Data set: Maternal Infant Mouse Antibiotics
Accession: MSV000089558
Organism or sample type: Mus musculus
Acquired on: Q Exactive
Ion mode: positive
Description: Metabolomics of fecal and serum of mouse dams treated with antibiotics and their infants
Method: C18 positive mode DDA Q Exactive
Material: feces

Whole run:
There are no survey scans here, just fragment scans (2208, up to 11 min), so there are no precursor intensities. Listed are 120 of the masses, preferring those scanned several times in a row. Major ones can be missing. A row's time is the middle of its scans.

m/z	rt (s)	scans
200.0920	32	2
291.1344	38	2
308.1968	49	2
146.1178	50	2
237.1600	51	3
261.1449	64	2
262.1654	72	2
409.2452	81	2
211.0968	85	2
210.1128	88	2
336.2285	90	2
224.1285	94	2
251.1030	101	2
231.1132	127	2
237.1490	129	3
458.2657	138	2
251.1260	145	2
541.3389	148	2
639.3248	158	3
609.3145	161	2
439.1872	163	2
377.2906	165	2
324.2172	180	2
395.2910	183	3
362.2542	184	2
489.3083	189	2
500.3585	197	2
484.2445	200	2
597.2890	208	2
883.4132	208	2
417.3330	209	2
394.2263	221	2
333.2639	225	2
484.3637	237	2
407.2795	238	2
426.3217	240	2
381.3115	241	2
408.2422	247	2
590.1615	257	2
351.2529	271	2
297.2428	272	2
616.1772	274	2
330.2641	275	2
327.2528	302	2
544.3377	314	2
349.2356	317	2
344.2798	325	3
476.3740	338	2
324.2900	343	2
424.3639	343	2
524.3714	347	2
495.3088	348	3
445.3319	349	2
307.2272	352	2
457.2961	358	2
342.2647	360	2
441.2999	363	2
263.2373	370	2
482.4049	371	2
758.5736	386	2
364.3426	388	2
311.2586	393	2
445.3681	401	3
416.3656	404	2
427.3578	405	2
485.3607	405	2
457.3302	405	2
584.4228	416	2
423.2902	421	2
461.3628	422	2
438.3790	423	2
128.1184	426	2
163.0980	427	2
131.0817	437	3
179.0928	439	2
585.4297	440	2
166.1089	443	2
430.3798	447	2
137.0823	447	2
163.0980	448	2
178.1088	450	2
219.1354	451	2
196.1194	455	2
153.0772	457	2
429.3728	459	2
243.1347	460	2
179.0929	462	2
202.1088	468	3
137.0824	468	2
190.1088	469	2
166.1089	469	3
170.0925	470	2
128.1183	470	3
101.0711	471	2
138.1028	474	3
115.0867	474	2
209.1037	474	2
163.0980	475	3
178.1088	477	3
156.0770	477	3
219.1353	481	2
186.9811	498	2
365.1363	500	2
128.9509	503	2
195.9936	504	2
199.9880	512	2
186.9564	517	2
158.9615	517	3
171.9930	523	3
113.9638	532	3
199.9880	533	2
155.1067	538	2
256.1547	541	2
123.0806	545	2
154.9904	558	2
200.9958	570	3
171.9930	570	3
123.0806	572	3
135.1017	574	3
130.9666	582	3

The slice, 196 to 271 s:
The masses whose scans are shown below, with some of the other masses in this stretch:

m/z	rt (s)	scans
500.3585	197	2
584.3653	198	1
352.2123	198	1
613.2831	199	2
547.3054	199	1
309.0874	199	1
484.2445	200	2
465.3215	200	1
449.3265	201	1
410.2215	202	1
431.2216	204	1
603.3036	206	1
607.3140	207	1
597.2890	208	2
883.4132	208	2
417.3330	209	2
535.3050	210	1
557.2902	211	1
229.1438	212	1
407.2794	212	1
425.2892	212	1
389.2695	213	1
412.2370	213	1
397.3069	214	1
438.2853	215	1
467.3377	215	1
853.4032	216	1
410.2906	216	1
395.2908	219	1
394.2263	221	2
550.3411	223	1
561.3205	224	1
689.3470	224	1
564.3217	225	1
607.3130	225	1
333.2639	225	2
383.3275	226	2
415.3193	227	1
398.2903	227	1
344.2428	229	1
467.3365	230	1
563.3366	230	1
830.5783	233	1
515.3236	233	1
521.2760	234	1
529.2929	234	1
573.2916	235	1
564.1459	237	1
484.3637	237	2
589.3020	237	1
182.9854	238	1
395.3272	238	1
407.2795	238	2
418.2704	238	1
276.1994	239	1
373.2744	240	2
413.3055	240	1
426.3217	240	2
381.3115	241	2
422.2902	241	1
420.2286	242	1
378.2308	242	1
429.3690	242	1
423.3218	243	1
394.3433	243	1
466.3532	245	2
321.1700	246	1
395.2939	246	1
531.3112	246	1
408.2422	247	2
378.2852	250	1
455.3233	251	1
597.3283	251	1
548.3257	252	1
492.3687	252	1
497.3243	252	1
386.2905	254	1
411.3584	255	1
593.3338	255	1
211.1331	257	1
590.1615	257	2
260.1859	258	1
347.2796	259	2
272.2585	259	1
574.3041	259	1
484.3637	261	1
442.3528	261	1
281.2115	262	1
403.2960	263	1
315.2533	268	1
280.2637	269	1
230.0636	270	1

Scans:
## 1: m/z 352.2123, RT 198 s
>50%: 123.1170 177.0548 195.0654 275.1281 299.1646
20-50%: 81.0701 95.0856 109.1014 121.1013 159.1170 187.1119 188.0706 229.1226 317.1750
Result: Composition C19H30NO5+; not identified further.
Peak assignments:
- 317.1750 = C19H25O4+ loss of H2O + NH3
- 299.1646 = C19H23O3+ loss of 2 H2O + NH3
- 275.1281 = C16H19O4+
- 195.0654 = C10H11O4+
- 188.0706 = C11H10NO2+
- 187.1119 = C13H15O+
- 177.0548 = C10H9O3+
- 159.1170 = C12H15+
- 123.1170 = C9H15+
- 109.1014 = C8H13+
- 95.0856 = C7H11+
- 81.0701 = C6H9+

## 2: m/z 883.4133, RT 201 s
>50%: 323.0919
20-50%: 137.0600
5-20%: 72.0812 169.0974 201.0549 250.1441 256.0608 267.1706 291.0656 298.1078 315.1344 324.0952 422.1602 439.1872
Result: By mass alone: 169.0974 C8H13N2O2+, 137.0600 C8H9O2+, 72.0812 C4H10N+.

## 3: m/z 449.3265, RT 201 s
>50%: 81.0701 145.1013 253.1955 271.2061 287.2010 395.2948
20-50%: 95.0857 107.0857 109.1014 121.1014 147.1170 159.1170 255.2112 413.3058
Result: Formula only (level 4): ion C27H45O5+; adduct uncertain.
Peak assignments:
- 413.3058 = C27H41O3+ loss of 2 H2O
- 395.2948 = C27H39O2+ loss of 3 H2O
- 287.2010 = C19H27O2+
- 271.2061 = C19H27O+
- 255.2112 = C19H27+
- 159.1170 = C12H15+
- 147.1170 = C11H15+
- 145.1013 = C11H13+
- 109.1014 = C8H13+
- 107.0857 = C8H11+
- 95.0857 = C7H11+
- 81.0701 = C6H9+

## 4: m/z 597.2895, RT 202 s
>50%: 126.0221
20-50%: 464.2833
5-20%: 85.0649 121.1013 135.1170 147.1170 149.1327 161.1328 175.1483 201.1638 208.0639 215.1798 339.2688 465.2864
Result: Likely Taurochenodeoxycholic acid 3-sulfate, CC(CCC(=O)NCCS(=O)(=O)O)C1CCC2C3C(O)CC4CC(OS(=O)(=O)O)CCC4(C)C3CCC12C or a close isomer (C26H45NO9S2, [M+NH4]+). Likely class: Steroids and steroid derivatives.
Possible structures for C26H45NO9S2 [M+NH4]+ (probability):
- Taurochenodeoxycholic acid 3-sulfate, CC(CCC(=O)NCCS(=O)(=O)O)C1CCC2C3C(O)CC4CC(OS(=O)(=O)O)CCC4(C)C3CCC12C, p=0.37
- Taurochenodeoxycholic acid 7-sulfate, CC(CCC(=O)NCCS(=O)(=O)O)C1CCC2C3C(OS(=O)(=O)O)CC4CC(O)CCC4(C)C3CCC12C, p=0.13
- taurodeoxycholic acid 3-sulfate, CC(CCC(=O)NCCS(=O)(=O)O)C1CCC2C3CCC4CC(OS(=O)(=O)O)CCC4(C)C3CC(O)C12C, p=0.05
- other, p=0.45
Peak assignments:
- 339.2688 = C24H35O+
- 215.1798 = C16H23+
- 208.0639 = C7H14NO4S+
- 201.1638 = C15H21+
- 175.1483 = C13H19+
- 161.1328 = C12H17+
- 149.1327 = C11H17+
- 147.1170 = C11H15+
- 135.1170 = C10H15+
- 126.0221 = C2H8NO3S+
- 85.0649 = C5H9O+

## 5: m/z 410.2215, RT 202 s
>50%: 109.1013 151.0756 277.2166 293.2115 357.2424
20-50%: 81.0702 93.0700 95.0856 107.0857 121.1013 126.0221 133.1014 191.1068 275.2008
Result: Ion formula probably C18H36NO7S+. This scan alone may not settle the call.
Peak assignments:
- 191.1068 = C12H15O2+
- 151.0756 = C9H11O2+
- 133.1014 = C10H13+
- 109.1013 = C8H13+
- 107.0857 = C8H11+
- 95.0856 = C7H11+
- 93.0700 = C7H9+
- 81.0702 = C6H9+

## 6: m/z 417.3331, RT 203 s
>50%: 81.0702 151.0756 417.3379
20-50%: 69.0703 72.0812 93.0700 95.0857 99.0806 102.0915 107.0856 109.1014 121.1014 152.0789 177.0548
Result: Tentative formulas, best first: C22H45N2O5+ 0.54. If C22H45N2O5+: assigned ions: 177.0548 C10H9O3+, 151.0756 C9H11O2+, 109.1014 C8H13+, 107.0856 C8H11+, 102.0915 C5H12NO+, 99.0806 C6H11O+, 95.0857 C7H11+, 93.0700 C7H9+, 81.0702 C6H9+, 72.0812 C4H10N+, 69.0703 C5H9+.

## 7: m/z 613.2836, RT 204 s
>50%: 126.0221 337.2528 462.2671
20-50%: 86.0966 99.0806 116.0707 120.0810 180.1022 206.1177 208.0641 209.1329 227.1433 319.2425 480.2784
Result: Tentatively 3-Sulfocholyltaurine, CC(CCC(=O)NCCS(=O)(=O)O)C1CCC2C3C(O)CC4CC(OS(=O)(=O)O)CCC4(C)C3CC(O)C12C or a related isomer (C26H45NO10S2, [M+NH4]+).
Peak assignments:
- 227.1433 = C16H19O+
- 208.0641 = C7H14NO4S+
- 206.1177 = C12H16NO2+
- 180.1022 = C10H14NO2+
- 126.0221 = C2H8NO3S+
- 120.0810 = C8H10N+
- 116.0707 = C5H10NO2+
- 99.0806 = C6H11O+
- 86.0966 = C5H12N+

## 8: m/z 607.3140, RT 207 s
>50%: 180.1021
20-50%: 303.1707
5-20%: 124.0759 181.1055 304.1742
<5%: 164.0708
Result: Ion formula probably C33H43N4O7+. Likely class: Tetrapyrroles and derivatives.
Peak assignments:
- 303.1707 = C17H23N2O3+
- 180.1021 = C10H14NO2+
- 124.0759 = C7H10NO+

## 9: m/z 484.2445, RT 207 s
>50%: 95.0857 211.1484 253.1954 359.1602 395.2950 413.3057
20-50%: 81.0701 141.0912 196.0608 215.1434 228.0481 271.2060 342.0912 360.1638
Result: Composition C26H34N3O6+; not identified further. Likely class: Tetrapyrroles and derivatives. This scan alone may not settle the call.
Peak assignments:
- 359.1602 = C19H23N2O5+
- 271.2060 = C19H27O+
- 253.1954 = C19H25+
- 215.1434 = C15H19O+
- 211.1484 = C16H19+
- 196.0608 = C9H10NO4+
- 141.0912 = C8H13O2+
- 95.0857 = C7H11+
- 81.0701 = C6H9+

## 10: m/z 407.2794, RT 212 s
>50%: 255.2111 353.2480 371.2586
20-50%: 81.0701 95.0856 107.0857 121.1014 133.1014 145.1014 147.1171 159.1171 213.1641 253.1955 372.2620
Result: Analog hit: Muricholic acid | CC(CCC(=O)O)C1CCC2C3C(O)C(O)C4CC(O)CCC4(C)C3CCC12C | [M+H-H2O]+ | delta +15.9949 | +O. Ion formula C24H39O5+. Treat the relationship as a lead only.
Peak assignments:
- 371.2586 = C24H35O3+ loss of 2 H2O
- 353.2480 = C24H33O2+ loss of 3 H2O
- 255.2111 = C19H27+
- 213.1641 = C16H21+
- 159.1171 = C12H15+
- 147.1171 = C11H15+
- 145.1014 = C11H13+
- 133.1014 = C10H13+
- 107.0857 = C8H11+
- 95.0856 = C7H11+

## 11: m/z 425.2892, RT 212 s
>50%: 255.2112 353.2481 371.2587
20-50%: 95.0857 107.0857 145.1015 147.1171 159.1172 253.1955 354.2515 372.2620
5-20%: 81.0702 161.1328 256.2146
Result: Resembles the [M+H]+ spectrum of Varanic acid (CC(CCC(O)C(C)C(=O)O)C1CCC2C3C(O)CC4CC(O)CCC4(C)C3CC(O)C12C, m/z 467.3367); the precursor differs by -C3H6. That gives C24H40O6 ([M+H]+). Treat the relationship as a lead only.
Peak assignments:
- 371.2587 = C24H35O3+ loss of 3 H2O
- 353.2481 = C24H33O2+
- 161.1328 = C12H17+
- 159.1172 = C12H15+
- 147.1171 = C11H15+
- 145.1015 = C11H13+
- 107.0857 = C8H11+
- 95.0857 = C7H11+

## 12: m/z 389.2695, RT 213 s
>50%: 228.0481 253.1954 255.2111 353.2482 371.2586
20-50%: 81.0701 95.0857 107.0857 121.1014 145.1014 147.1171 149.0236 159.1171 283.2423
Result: Elutes with scan 11, and the two masses fit one molecule, C24H40O6, as [M+H]+ there and [M+H-2H2O]+ here. So this ion is probably C24H37O4+.
Peak assignments:
- 371.2586 = C24H35O3+ loss of H2O
- 353.2482 = C24H33O2+ loss of 2 H2O
- 283.2423 = C21H31+
- 255.2111 = C19H27+
- 253.1954 = C19H25+
- 159.1171 = C12H15+
- 149.0236 = C8H5O3+
- 147.1171 = C11H15+
- 145.1014 = C11H13+
- 107.0857 = C8H11+
- 95.0857 = C7H11+
- 81.0701 = C6H9+

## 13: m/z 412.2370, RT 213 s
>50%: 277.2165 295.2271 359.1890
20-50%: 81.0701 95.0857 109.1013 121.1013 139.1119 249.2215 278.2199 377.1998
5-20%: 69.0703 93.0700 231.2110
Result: Ion C18H38NO7S+, likely [M+NH4]+ of C18H34O7S; structure open.
Peak assignments:
- 377.1998 = C18H33O6S+ loss of H2O + NH3
- 359.1890 = C18H31O5S+ loss of 2 H2O + NH3
- 249.2215 = C17H29O+
- 231.2110 = C17H27+
- 139.1119 = C9H15O+
- 109.1013 = C8H13+
- 95.0857 = C7H11+
- 93.0700 = C7H9+
- 81.0701 = C6H9+
- 69.0703 = C5H9+

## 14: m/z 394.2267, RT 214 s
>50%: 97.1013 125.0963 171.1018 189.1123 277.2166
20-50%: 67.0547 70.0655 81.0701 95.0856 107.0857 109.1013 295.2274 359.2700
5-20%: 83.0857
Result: Composition C18H36NO6S+; not identified further. This scan alone may not settle the call.
Peak assignments:
- 295.2274 = C18H31O3+
- 189.1123 = C9H17O4+
- 171.1018 = C9H15O3+
- 125.0963 = C8H13O+
- 109.1013 = C8H13+
- 107.0857 = C8H11+
- 97.1013 = C7H13+
- 95.0856 = C7H11+
- 83.0857 = C6H11+
- 81.0701 = C6H9+
- 67.0547 = C5H7+

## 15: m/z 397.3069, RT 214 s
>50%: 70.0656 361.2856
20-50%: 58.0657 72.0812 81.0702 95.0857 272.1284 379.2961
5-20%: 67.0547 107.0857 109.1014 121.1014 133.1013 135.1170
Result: Ion C22H41N2O4+, likely [M+H]+ of C22H40N2O4; structure open.
Peak assignments:
- 379.2961 = C22H39N2O3+ loss of H2O
- 361.2856 = C22H37N2O2+ loss of 2 H2O
- 135.1170 = C10H15+
- 133.1013 = C10H13+
- 109.1014 = C8H13+
- 107.0857 = C8H11+
- 95.0857 = C7H11+
- 81.0702 = C6H9+
- 72.0812 = C4H10N+
- 70.0656 = C4H8N+
- 67.0547 = C5H7+
- 58.0657 = C3H8N+

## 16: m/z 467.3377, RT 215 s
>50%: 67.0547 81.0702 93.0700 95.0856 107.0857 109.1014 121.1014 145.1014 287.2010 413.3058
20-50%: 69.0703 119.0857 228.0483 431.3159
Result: Losses from the precursor: 2 H2O to 431.3159, 3 H2O to 413.3058. By mass alone: 145.1014 C11H13+, 119.0857 C9H11+, 109.1014 C8H13+, 107.0857 C8H11+, 95.0856 C7H11+, 93.0700 C7H9+, 81.0702 C6H9+, 69.0703 C5H9+, 67.0547 C5H7+.

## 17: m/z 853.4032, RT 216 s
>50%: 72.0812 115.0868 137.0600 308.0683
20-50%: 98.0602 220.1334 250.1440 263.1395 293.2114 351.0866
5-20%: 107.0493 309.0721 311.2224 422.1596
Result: By mass alone: 137.0600 C8H9O2+, 115.0868 C5H11N2O+, 107.0493 C7H7O+, 98.0602 C5H8NO+, 72.0812 C4H10N+.

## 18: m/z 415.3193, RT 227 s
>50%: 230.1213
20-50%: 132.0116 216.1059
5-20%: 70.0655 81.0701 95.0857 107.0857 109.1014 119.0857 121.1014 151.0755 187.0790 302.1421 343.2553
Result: By mass alone: 151.0755 C9H11O2+, 119.0857 C9H11+, 109.1014 C8H13+, 107.0857 C8H11+, 95.0857 C7H11+, 81.0701 C6H9+, 70.0655 C4H8N+.

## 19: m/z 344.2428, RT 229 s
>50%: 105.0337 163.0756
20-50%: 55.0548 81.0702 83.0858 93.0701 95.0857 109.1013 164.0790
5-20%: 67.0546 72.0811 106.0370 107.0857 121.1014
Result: Ion formula probably C18H34NO5+. This ion alone may not settle the call.
Peak assignments:
- 163.0756 = C10H11O2+
- 109.1013 = C8H13+
- 107.0857 = C8H11+
- 105.0337 = C7H5O+
- 95.0857 = C7H11+
- 93.0701 = C7H9+
- 83.0858 = C6H11+
- 81.0702 = C6H9+
- 72.0811 = C4H10N+
- 67.0546 = C5H7+
- 55.0548 = C4H7+

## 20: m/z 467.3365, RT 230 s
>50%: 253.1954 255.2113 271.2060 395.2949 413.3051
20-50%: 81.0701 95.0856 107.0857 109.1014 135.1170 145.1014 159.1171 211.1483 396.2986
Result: Ion C27H47O6+, likely [M+H]+ of C27H46O6; structure open. Likely class: Steroids and steroid derivatives.
Possible structures for C27H46O6 [M+H]+ (probability):
- CC(CCC(O)C(C)C1C(O)CC2C3C(O)CC4CC(O)CCC4(C)C3CCC21C)C(=O)O, p=0.23
- CC(CCC(O)C(C)C1CCC2C3C(O)CC4CC(O)CCC4(C)C3CC(O)C12C)C(=O)O, p=0.13
- CC(CCC(O)C(C)C1CC(O)C2C3C(O)CC4CC(O)CCC4(C)C3CCC12C)C(=O)O, p=0.05
- other, p=0.59
Peak assignments:
- 413.3051 = C27H41O3+ loss of 3 H2O
- 395.2949 = C27H39O2+
- 255.2113 = C19H27+
- 253.1954 = C19H25+
- 211.1483 = C16H19+
- 159.1171 = C12H15+
- 145.1014 = C11H13+
- 135.1170 = C10H15+
- 109.1014 = C8H13+
- 107.0857 = C8H11+
- 95.0856 = C7H11+
- 81.0701 = C6H9+

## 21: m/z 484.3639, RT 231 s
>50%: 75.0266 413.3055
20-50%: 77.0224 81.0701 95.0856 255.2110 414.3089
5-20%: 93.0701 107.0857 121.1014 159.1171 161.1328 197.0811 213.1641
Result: Ion C27H50NO6+, likely [M+NH4]+ of C27H46O6; structure open. Likely class: Steroids and steroid derivatives.
Peak assignments:
- 413.3055 = C27H41O3+
- 255.2110 = C19H27+
- 213.1641 = C16H21+
- 197.0811 = C10H13O4+
- 161.1328 = C12H17+
- 159.1171 = C12H15+
- 107.0857 = C8H11+
- 95.0856 = C7H11+
- 93.0701 = C7H9+
- 81.0701 = C6H9+

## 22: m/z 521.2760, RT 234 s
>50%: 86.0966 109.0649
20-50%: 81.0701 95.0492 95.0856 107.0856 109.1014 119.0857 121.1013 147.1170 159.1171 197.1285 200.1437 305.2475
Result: Tentative formulas, best first: C29H37N4O5+ 0.21. By mass alone: 159.1171 C12H15+, 147.1170 C11H15+, 119.0857 C9H11+, 109.1014 C8H13+, 109.0649 C7H9O+, 107.0856 C8H11+, 95.0856 C7H11+, 95.0492 C6H7O+, 86.0966 C5H12N+, 81.0701 C6H9+. Commonly read as 86.0966 (leucine or isoleucine immonium), though other structures fit.

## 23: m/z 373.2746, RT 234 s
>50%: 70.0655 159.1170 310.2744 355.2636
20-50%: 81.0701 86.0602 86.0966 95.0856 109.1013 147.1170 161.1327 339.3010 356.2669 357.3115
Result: Losses from the precursor: H2O to 355.2636. By mass alone: 161.1327 C12H17+, 159.1170 C12H15+, 147.1170 C11H15+, 109.1013 C8H13+, 95.0856 C7H11+, 86.0966 C5H12N+, 86.0602 C4H8NO+, 81.0701 C6H9+, 70.0655 C4H8N+. Commonly read as 86.0966 (leucine or isoleucine immonium), 70.0655 (proline immonium), though other structures fit.

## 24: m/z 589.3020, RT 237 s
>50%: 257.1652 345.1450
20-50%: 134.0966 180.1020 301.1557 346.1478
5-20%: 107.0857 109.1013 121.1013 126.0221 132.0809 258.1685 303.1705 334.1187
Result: Ion formula probably C33H41N4O6+. This ion alone may not settle the call.
Peak assignments:
- 345.1450 = C18H21N2O5+
- 334.1187 = C19H16N3O3+
- 303.1705 = C17H23N2O3+
- 301.1557 = C17H21N2O3+
- 257.1652 = C16H21N2O+
- 180.1020 = C10H14NO2+
- 134.0966 = C9H12N+
- 132.0809 = C9H10N+
- 109.1013 = C8H13+
- 107.0857 = C8H11+

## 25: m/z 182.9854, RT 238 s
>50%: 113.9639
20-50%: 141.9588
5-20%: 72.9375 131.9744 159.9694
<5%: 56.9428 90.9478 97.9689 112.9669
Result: Likely inorganic or metal-containing ion.

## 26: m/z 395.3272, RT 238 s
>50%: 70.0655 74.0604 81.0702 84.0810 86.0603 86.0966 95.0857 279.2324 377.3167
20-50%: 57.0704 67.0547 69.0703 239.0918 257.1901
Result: Likely the lipid FA 20:3 amide of alanine (C23H39NO3, [M+NH4]+).
Peak assignments:
- 377.3167 = C23H41N2O2+ loss of H2O
- 279.2324 = C18H31O2+
- 95.0857 = C7H11+
- 86.0966 = C5H12N+
- 86.0603 = C4H8NO+
- 84.0810 = C5H10N+
- 81.0702 = C6H9+
- 74.0604 = C3H8NO+
- 70.0655 = C4H8N+
- 69.0703 = C5H9+
- 67.0547 = C5H7+
- 57.0704 = C4H9+

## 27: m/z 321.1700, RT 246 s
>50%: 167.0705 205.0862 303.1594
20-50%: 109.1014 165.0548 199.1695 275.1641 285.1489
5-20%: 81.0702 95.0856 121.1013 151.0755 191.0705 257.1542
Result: Composition C18H25O5+; not identified further.
Peak assignments:
- 303.1594 = C18H23O4+ loss of H2O
- 285.1489 = C18H21O3+ loss of 2 H2O
- 275.1641 = C17H23O3+ loss of CH2O2
- 257.1542 = C17H21O2+ loss of CH2O2 + H2O
- 205.0862 = C12H13O3+
- 191.0705 = C11H11O3+
- 167.0705 = C9H11O3+
- 165.0548 = C9H9O3+
- 151.0755 = C9H11O2+
- 109.1014 = C8H13+
- 95.0856 = C7H11+
- 81.0702 = C6H9+

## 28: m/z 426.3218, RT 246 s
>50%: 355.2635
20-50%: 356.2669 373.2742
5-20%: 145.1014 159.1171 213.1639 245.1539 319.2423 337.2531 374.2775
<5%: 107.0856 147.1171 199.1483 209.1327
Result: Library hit: cholic acid; C24H40O5; [M+NH4]+; CC(CCC(=O)O)C1CCC2C3C(O)CC4CC(O)CCC4(C)C3CC(O)C12C. Class: Lipids and lipid-like molecules > Steroids and steroid derivatives.
Peak assignments:
- 373.2742 = C24H37O3+ loss of 2 H2O + NH3
- 355.2635 = C24H35O2+
- 337.2531 = C24H33O+
- 213.1639 = C16H21+
- 209.1327 = C16H17+
- 199.1483 = C15H19+
- 159.1171 = C12H15+
- 147.1171 = C11H15+
- 145.1014 = C11H13+
- 107.0856 = C8H11+

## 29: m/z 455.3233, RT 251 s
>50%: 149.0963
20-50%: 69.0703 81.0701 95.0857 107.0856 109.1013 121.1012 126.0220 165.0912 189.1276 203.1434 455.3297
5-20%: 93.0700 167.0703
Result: Composition C23H43N4O5+; not identified further. This ion alone may not settle the call.
Peak assignments:
- 203.1434 = C14H19O+
- 189.1276 = C13H17O+
- 167.0703 = C9H11O3+
- 165.0912 = C10H13O2+
- 149.0963 = C10H13O+
- 109.1013 = C8H13+
- 107.0856 = C8H11+
- 95.0857 = C7H11+
- 93.0700 = C7H9+
- 81.0701 = C6H9+
- 69.0703 = C5H9+

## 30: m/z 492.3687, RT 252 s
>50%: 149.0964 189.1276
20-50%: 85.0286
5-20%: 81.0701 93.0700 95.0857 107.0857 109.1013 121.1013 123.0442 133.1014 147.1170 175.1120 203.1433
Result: Ion formula probably C29H50NO5+.
Peak assignments:
- 203.1433 = C14H19O+
- 189.1276 = C13H17O+
- 175.1120 = C12H15O+
- 149.0964 = C10H13O+
- 147.1170 = C11H15+
- 133.1014 = C10H13+
- 123.0442 = C7H7O2+
- 109.1013 = C8H13+
- 107.0857 = C8H11+
- 95.0857 = C7H11+
- 93.0700 = C7H9+
- 85.0286 = C4H5O2+
- 81.0701 = C6H9+

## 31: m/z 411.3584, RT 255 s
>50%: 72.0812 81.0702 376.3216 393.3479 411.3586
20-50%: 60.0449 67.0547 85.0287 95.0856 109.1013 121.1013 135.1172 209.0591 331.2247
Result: Ion formula probably C24H47N2O3+.
Peak assignments:
- 411.3586 = precursor
- 393.3479 = C24H45N2O2+ loss of H2O
- 376.3216 = C24H42NO2+ loss of H2O + NH3
- 135.1172 = C10H15+
- 109.1013 = C8H13+
- 95.0856 = C7H11+
- 85.0287 = C4H5O2+
- 81.0702 = C6H9+
- 72.0812 = C4H10N+
- 67.0547 = C5H7+
- 60.0449 = C2H6NO+

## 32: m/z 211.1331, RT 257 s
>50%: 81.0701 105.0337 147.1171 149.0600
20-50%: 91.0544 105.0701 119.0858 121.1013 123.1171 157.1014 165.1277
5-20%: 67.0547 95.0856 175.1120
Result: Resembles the [M+H]+ spectrum of FA 12:2;O2 (m/z 229.1434); the precursor differs by -H2O. That gives C12H19O3+. Treat the relationship as a lead only.
Peak assignments:
- 175.1120 = C12H15O+ loss of 2 H2O
- 165.1277 = C11H17O+ loss of CH2O2
- 157.1014 = C12H13+ loss of 3 H2O
- 147.1171 = C11H15+ loss of CH2O2 + H2O
- 123.1171 = C9H15+ loss of C3H4O3
- 119.0858 = C9H11+ loss of C3H8O3
- 105.0701 = C8H9+
- 95.0856 = C7H11+
- 91.0544 = C7H7+
- 81.0701 = C6H9+
- 67.0547 = C5H7+

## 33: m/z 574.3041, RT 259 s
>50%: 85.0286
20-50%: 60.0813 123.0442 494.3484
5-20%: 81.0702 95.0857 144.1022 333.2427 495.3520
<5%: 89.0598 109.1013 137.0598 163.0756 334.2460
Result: Ion C28H48NO9S+, likely [M+H]+ of C28H47NO9S; structure open.
Possible structures for C28H47NO9S [M+H]+ (probability):
- C[N+](C)(C)CC(CC(=O)[O-])OC(=O)CCCCCCCCCCCCCCc1cc(O)cc(OS(=O)(=O)O)c1 (in silico), p=0.22
- other, p=0.78
Peak assignments:
- 494.3484 = C28H48NO6+ loss of SO3
- 333.2427 = C21H33O3+
- 144.1022 = C7H14NO2+
- 123.0442 = C7H7O2+
- 109.1013 = C8H13+
- 95.0857 = C7H11+
- 89.0598 = C4H9O2+
- 85.0286 = C4H5O2+
- 81.0702 = C6H9+
- 60.0813 = C3H10N+

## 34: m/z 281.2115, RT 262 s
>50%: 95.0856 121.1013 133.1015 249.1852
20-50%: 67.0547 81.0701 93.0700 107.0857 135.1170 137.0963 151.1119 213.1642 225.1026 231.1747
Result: Composition C17H29O3+; not identified further.
Peak assignments:
- 249.1852 = C16H25O2+ loss of CH4O
- 231.1747 = C16H23O+
- 213.1642 = C16H21+
- 151.1119 = C10H15O+
- 137.0963 = C9H13O+
- 135.1170 = C10H15+
- 133.1015 = C10H13+
- 107.0857 = C8H11+
- 95.0856 = C7H11+
- 93.0700 = C7H9+
- 81.0701 = C6H9+
- 67.0547 = C5H7+

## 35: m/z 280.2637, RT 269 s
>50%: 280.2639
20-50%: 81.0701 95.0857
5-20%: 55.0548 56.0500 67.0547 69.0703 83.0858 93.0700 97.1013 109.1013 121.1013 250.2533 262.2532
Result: Composition C18H34NO+; not identified further.
Peak assignments:
- 280.2639 = precursor
- 262.2532 = C18H32N+ loss of H2O
- 250.2533 = C17H32N+ loss of CH2O
- 109.1013 = C8H13+
- 97.1013 = C7H13+
- 95.0857 = C7H11+
- 93.0700 = C7H9+
- 83.0858 = C6H11+
- 81.0701 = C6H9+
- 69.0703 = C5H9+
- 67.0547 = C5H7+
- 56.0500 = C3H6N+
- 55.0548 = C4H7+

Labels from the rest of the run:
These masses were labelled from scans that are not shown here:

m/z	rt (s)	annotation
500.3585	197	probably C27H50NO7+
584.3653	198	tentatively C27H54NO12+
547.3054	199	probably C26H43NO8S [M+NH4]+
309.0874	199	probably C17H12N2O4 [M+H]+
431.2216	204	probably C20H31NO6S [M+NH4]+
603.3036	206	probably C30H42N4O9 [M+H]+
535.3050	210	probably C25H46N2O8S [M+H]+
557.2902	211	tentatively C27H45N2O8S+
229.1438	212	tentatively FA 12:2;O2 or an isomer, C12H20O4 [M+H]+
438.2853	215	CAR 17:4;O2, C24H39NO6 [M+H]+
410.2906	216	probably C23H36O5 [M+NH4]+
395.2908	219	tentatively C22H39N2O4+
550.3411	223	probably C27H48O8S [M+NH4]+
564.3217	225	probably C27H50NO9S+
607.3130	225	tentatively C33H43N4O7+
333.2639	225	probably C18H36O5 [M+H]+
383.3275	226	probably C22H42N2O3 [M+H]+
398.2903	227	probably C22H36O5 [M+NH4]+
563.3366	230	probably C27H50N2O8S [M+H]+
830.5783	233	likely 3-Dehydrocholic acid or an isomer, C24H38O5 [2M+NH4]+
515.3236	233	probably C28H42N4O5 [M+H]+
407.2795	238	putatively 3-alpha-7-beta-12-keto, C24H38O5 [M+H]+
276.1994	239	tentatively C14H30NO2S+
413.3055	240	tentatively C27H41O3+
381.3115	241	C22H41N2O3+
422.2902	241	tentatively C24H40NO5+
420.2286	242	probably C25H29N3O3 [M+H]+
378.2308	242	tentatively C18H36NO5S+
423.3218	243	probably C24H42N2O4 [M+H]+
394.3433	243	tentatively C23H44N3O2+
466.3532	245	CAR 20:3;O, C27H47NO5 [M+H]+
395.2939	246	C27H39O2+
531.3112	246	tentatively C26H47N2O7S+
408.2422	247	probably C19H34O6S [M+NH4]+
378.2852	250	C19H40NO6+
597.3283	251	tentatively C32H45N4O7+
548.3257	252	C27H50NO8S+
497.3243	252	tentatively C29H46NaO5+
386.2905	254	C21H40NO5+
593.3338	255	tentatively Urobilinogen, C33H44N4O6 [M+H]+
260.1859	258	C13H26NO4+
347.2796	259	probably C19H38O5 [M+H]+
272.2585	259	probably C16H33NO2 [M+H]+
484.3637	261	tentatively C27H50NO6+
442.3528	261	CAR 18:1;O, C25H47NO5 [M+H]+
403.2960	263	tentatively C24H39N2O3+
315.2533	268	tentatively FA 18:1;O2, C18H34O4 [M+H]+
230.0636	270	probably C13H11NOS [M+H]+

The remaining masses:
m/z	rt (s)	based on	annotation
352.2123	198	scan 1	C19H30NO5+
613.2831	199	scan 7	tentatively 3-Sulfocholyltaurine or an isomer, C26H45NO10S2 [M+NH4]+
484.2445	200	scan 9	probably C26H34N3O6+
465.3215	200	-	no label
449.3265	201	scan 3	C27H45O5+
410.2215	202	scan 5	tentatively C18H36NO7S+
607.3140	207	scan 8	tentatively C33H43N4O7+
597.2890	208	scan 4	likely Taurochenodeoxycholic acid 3-sulfate or an isomer, C26H45NO9S2 [M+NH4]+
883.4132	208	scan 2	no label
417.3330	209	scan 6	no label
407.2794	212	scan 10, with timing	probably [M+H-H2O]+ of the molecule that gives 425.2892 (C24H40O6)
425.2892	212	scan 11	probably C24H40O6 [M+H]+
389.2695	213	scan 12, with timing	probably [M+H-2H2O]+ of the molecule that gives 425.2892 (C24H40O6)
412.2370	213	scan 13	probably C18H34O7S [M+NH4]+
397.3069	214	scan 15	probably C22H40N2O4 [M+H]+
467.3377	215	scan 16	no label
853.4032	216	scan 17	no label
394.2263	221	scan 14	probably C18H36NO6S+
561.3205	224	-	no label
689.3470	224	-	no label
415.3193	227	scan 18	no label
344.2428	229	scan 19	tentatively C18H34NO5+
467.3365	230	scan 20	probably C27H46O6 [M+H]+
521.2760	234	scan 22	no label
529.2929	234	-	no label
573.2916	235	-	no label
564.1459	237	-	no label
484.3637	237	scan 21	probably C27H46O6 [M+NH4]+
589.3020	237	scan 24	tentatively C33H41N4O6+
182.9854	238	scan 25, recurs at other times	probably an inorganic or metal-containing ion (perhaps background, or a peak's tail)
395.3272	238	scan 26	likely FA 20:3 amide of alanine, C23H39NO3 [M+NH4]+
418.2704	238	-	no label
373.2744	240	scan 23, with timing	probably [M+H-2H2O]+ of the molecule that gives 426.3217 (putatively cholic acid)
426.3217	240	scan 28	putatively cholic acid, C24H40O5 [M+NH4]+
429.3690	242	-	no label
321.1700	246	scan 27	C18H25O5+
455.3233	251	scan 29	probably C23H43N4O5+
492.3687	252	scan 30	tentatively C29H50NO5+
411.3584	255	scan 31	tentatively C24H47N2O3+
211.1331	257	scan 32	C12H19O3+
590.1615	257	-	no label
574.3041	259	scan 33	probably C28H47NO9S [M+H]+
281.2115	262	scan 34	C17H29O3+
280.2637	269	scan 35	C18H34NO+

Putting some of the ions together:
- At 212 s, 3 masses probably come from one molecule, C24H40O6: 425.2892 [M+H]+, 407.2794 [M+H-H2O]+ and 389.2695 [M+H-2H2O]+.
- At 240 s, 2 masses probably come from one molecule, putatively cholic acid (C24H40O5): 426.3217 [M+NH4]+ and 373.2744 [M+H-2H2O]+.